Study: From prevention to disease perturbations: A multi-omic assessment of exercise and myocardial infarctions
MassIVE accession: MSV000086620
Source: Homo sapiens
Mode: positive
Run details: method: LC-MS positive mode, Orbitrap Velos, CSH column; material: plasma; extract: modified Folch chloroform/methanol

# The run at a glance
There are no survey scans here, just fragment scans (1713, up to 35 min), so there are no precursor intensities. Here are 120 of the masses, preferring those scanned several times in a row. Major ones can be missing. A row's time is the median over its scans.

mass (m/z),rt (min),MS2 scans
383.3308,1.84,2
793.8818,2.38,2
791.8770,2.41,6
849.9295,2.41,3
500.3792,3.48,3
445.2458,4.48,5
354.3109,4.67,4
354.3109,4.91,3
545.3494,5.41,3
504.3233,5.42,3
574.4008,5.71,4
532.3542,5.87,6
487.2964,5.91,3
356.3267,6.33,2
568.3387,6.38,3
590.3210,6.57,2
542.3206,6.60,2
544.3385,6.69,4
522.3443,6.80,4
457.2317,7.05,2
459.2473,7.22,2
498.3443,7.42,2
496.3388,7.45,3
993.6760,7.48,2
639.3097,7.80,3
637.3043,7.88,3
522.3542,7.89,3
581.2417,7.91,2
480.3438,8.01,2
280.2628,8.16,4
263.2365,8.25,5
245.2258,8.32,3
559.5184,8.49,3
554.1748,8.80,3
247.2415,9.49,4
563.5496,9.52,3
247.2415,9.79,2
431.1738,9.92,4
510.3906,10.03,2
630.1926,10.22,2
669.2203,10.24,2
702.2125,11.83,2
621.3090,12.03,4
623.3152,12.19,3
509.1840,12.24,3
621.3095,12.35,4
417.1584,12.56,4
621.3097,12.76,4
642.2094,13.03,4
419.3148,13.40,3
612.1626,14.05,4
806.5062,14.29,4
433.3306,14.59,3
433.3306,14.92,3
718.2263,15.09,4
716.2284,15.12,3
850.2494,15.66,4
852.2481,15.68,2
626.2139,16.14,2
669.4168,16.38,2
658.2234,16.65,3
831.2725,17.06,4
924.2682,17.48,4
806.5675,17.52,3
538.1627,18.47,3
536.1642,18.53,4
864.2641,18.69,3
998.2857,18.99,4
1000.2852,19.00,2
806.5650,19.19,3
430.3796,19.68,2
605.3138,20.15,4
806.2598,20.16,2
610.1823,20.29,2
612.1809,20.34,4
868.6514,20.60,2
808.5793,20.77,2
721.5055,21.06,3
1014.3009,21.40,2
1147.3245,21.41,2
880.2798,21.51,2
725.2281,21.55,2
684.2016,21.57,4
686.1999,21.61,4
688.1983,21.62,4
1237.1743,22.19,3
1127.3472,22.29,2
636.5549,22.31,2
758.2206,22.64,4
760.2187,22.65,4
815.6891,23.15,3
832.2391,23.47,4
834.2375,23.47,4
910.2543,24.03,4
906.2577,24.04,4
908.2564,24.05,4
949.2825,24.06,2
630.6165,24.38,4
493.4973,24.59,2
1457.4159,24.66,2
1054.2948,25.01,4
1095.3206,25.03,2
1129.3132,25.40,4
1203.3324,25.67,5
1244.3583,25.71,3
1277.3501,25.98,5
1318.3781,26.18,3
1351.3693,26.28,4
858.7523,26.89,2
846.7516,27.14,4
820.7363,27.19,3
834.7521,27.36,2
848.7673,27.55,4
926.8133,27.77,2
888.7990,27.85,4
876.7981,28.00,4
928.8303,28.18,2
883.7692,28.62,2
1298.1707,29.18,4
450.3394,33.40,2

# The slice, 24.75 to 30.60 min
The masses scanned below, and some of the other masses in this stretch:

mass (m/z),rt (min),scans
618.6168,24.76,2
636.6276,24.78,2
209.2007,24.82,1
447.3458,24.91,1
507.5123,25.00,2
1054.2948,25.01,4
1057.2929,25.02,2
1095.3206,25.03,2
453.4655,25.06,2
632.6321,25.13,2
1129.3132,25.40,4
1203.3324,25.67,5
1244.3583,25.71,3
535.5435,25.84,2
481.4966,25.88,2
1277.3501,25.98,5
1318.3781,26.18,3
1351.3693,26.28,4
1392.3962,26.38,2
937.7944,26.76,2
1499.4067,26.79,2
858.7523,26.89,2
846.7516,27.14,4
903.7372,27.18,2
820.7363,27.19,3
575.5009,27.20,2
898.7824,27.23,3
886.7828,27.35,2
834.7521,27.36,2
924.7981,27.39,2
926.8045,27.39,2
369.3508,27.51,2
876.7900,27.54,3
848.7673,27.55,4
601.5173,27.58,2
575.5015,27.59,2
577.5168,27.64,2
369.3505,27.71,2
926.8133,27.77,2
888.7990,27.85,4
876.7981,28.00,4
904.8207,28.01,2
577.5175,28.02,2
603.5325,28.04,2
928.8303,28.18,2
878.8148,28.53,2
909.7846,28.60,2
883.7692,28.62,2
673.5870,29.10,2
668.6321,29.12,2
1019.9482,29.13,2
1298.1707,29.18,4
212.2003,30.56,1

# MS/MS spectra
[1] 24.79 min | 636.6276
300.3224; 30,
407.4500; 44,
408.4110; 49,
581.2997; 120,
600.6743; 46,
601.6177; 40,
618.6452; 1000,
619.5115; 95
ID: Tentative composition C41H82NO3+. Much of the strong signal is not assigned to this ion.

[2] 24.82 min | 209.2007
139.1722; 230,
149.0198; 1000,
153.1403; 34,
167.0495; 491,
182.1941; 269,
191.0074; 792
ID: The ion is C13H25N2+. This scan alone may not settle the call. Much of the strong signal is not assigned to this ion.

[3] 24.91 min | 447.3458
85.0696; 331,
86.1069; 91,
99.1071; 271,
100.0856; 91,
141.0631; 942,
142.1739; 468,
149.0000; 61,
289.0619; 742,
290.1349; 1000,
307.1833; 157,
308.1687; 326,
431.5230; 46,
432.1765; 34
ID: Tentative composition C28H47O4+. This scan alone may not settle the call. Much of the strong signal is not assigned to this ion.

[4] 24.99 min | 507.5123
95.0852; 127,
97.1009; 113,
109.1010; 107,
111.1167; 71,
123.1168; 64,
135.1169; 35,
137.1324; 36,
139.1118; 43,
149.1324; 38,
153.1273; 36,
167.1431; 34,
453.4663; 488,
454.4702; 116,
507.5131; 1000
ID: Tentative composition C34H67O2+. (p = 0.52).
Fragment ions:
- 95.0852 C7H11+
- 97.1009 C7H13+
- 109.1010 C8H13+
- 111.1167 C8H15+
- 123.1168 C9H15+
- 135.1169 C10H15+
- 137.1324 C10H17+
- 139.1118 C9H15O+
- 149.1324 C11H17+
- 153.1273 C10H17O+
- 167.1431 C11H19O+
- 453.4663 C30H61O2+ loss of C4H6
- 507.5131 C34H67O2+ (precursor)

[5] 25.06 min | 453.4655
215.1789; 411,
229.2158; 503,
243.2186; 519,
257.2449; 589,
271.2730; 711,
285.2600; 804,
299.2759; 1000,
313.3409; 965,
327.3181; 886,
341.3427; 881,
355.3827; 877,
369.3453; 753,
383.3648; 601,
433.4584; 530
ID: Tentative composition C30H61O2+. Much of the strong signal is not assigned to this ion.

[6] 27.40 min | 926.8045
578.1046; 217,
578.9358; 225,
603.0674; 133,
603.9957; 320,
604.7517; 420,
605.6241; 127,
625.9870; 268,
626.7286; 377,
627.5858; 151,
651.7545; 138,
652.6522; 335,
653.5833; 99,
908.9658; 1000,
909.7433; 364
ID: Tentative composition C59H106NO6+. What was isolated is the M+2 isotope of that ion.

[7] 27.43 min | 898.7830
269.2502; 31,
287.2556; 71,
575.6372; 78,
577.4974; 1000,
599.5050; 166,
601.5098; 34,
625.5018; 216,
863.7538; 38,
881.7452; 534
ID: Tentative composition C57H104NO6+. Much of the strong signal is not assigned to this ion.

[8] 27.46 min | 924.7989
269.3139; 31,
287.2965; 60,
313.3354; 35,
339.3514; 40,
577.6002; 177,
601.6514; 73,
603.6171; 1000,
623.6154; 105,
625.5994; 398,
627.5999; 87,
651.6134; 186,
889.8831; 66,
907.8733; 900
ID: Tentative composition C59H106NO6+.

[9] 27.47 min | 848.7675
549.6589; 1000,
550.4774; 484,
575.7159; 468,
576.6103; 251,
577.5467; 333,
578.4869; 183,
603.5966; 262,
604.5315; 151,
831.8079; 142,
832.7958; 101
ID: Tentative composition C53H102NO6+.

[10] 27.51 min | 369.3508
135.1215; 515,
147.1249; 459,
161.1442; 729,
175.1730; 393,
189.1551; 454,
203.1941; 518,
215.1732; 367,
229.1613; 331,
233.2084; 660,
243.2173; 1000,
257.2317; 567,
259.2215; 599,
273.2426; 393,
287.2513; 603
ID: The ion is C27H45+. This scan alone may not settle the call. Much of the strong signal is not assigned to this ion.

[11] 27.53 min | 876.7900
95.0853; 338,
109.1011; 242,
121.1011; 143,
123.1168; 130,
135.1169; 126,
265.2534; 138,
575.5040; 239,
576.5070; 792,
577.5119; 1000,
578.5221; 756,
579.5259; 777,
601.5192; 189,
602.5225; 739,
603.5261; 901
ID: Tentative composition C55H104NO6+. What was isolated is the M+2 isotope of that ion.

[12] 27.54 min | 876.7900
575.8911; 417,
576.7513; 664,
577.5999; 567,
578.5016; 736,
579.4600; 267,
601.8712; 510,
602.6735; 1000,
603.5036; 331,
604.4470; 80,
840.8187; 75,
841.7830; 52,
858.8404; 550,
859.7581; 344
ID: Tentative composition C55H104NO6+. What was isolated is the M+2 isotope of that ion.

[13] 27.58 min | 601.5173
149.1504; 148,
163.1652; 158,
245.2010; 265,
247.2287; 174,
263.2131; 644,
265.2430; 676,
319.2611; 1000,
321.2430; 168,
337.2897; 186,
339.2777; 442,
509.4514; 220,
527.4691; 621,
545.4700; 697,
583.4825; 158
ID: Tentative composition C39H69O4+. This scan alone may not settle the call.

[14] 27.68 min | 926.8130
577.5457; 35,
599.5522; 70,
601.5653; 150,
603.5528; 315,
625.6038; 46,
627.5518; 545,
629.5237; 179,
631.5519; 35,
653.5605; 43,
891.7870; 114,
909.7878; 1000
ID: The ion is C59H108NO6+. This scan alone may not settle the call.

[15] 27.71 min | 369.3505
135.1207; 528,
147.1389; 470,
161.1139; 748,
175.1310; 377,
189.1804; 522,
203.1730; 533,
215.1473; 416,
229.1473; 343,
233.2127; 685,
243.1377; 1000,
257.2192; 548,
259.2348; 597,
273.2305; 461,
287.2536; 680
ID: Tentative composition C27H45+. This scan alone may not settle the call. Much of the strong signal is not assigned to this ion.

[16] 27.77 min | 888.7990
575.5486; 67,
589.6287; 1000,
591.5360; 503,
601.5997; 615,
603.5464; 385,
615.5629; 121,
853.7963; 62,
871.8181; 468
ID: Tentative composition C56H106NO6+. This scan alone may not settle the call.

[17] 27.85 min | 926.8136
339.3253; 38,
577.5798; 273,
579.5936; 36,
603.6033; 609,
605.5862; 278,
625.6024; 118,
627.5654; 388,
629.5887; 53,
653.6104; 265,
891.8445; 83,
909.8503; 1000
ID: Tentative composition C59H108NO6+. This scan alone may not settle the call.

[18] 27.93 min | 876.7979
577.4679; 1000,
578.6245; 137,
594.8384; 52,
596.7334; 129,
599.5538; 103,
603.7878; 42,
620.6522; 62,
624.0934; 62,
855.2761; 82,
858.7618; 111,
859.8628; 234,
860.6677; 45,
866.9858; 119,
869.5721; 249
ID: The ion is C55H106NO6+. This scan alone may not settle the call. (p = 0.96).
Fragment ions:
- 577.4679 C35H63NO5+•
- 578.6245 C39H80NO+

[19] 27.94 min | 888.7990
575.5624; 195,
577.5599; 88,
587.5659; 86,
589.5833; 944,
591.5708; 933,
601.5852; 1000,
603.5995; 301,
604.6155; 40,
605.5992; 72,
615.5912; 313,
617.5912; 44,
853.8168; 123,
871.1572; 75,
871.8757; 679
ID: Tentative composition C56H106NO6+.

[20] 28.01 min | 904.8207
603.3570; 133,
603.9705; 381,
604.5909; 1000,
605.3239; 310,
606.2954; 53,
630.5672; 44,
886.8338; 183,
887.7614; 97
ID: Tentative composition C57H108NO6+. What was isolated is the M+2 isotope of that ion.

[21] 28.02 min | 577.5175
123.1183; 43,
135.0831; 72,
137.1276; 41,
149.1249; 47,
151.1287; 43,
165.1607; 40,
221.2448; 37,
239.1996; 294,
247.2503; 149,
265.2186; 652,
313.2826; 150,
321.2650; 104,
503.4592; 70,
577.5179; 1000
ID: Tentative composition C37H69O4+. This scan alone may not settle the call.

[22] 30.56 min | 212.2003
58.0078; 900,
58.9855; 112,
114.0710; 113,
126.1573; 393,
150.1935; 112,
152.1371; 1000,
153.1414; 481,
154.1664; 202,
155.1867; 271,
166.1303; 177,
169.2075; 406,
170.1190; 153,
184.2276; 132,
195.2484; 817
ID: Tentative composition C13H26NO+. Much of the strong signal is not assigned to this ion.

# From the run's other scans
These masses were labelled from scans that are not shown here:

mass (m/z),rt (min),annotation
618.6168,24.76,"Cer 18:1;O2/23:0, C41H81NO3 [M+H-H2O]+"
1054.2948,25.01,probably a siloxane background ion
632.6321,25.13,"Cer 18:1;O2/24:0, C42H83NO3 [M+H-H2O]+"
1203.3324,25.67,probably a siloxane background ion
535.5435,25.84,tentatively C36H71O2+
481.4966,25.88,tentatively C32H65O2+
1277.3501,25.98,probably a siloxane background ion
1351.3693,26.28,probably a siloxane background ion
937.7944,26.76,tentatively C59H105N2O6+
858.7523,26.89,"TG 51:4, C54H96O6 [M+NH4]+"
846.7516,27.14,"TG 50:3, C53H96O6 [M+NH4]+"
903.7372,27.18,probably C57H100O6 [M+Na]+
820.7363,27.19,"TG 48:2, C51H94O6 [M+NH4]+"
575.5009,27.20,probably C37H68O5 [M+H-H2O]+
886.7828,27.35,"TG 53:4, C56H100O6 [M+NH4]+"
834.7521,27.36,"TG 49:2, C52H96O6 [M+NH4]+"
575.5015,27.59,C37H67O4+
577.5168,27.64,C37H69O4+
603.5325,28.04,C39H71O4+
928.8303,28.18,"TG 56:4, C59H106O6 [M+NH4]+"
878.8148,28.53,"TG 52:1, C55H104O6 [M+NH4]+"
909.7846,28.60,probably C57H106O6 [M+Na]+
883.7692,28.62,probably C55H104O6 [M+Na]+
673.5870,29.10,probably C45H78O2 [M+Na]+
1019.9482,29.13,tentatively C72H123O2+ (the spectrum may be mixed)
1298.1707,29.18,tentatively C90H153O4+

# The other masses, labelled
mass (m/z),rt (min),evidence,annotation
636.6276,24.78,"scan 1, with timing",probably [M+H]+ of the molecule that gives 618.6168 (Cer 18:1;O2/23:0)
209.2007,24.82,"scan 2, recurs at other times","probably C13H25N2+ (the spectrum may be mixed) (perhaps background, or a peak's tail)"
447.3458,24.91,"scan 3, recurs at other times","tentatively C28H47O4+ (the spectrum may be mixed) (perhaps background, or a peak's tail)"
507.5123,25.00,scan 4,tentatively C34H67O2+
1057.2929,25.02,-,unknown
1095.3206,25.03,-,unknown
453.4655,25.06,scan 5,tentatively C30H61O2+ (the spectrum may be mixed)
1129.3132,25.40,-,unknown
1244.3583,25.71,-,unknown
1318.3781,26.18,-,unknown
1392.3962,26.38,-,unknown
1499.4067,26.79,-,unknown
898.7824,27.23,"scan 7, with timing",probably [M+NH4]+ of the molecule that gives 903.7372 (C57H100O6)
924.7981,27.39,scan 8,tentatively C59H106NO6+
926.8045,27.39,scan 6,perhaps an isotope peak of C59H106NO6+
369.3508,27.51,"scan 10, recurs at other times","probably C27H45+ (the spectrum may be mixed) (perhaps background, or a peak's tail)"
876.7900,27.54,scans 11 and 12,perhaps an isotope peak of C55H104NO6+
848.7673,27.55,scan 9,tentatively C53H102NO6+
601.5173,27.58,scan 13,tentatively C39H69O4+
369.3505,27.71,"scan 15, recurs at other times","tentatively C27H45+ (the spectrum may be mixed) (perhaps background, or a peak's tail)"
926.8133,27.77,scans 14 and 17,probably C59H108NO6+
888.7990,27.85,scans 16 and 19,tentatively C56H106NO6+
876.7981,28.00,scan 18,probably C55H106NO6+
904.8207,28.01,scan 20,perhaps an isotope peak of C57H108NO6+
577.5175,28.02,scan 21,tentatively C37H69O4+
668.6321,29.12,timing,probably [M+NH4]+ of the molecule that gives 673.5870 (C45H78O2)
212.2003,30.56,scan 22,tentatively C13H26NO+ (the spectrum may be mixed)

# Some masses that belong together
- At 24.76 min, 2 masses probably come from one molecule, Cer 18:1;O2/23:0 (C41H81NO3): 618.6168 [M+H-H2O]+ and 636.6276 [M+H]+.
- At 27.18 min, 2 masses probably come from one molecule, C57H100O6: 903.7372 [M+Na]+ and 898.7824 [M+NH4]+.
- At 29.10 min, 2 masses probably come from one molecule, C45H78O2: 673.5870 [M+Na]+ and 668.6321 [M+NH4]+.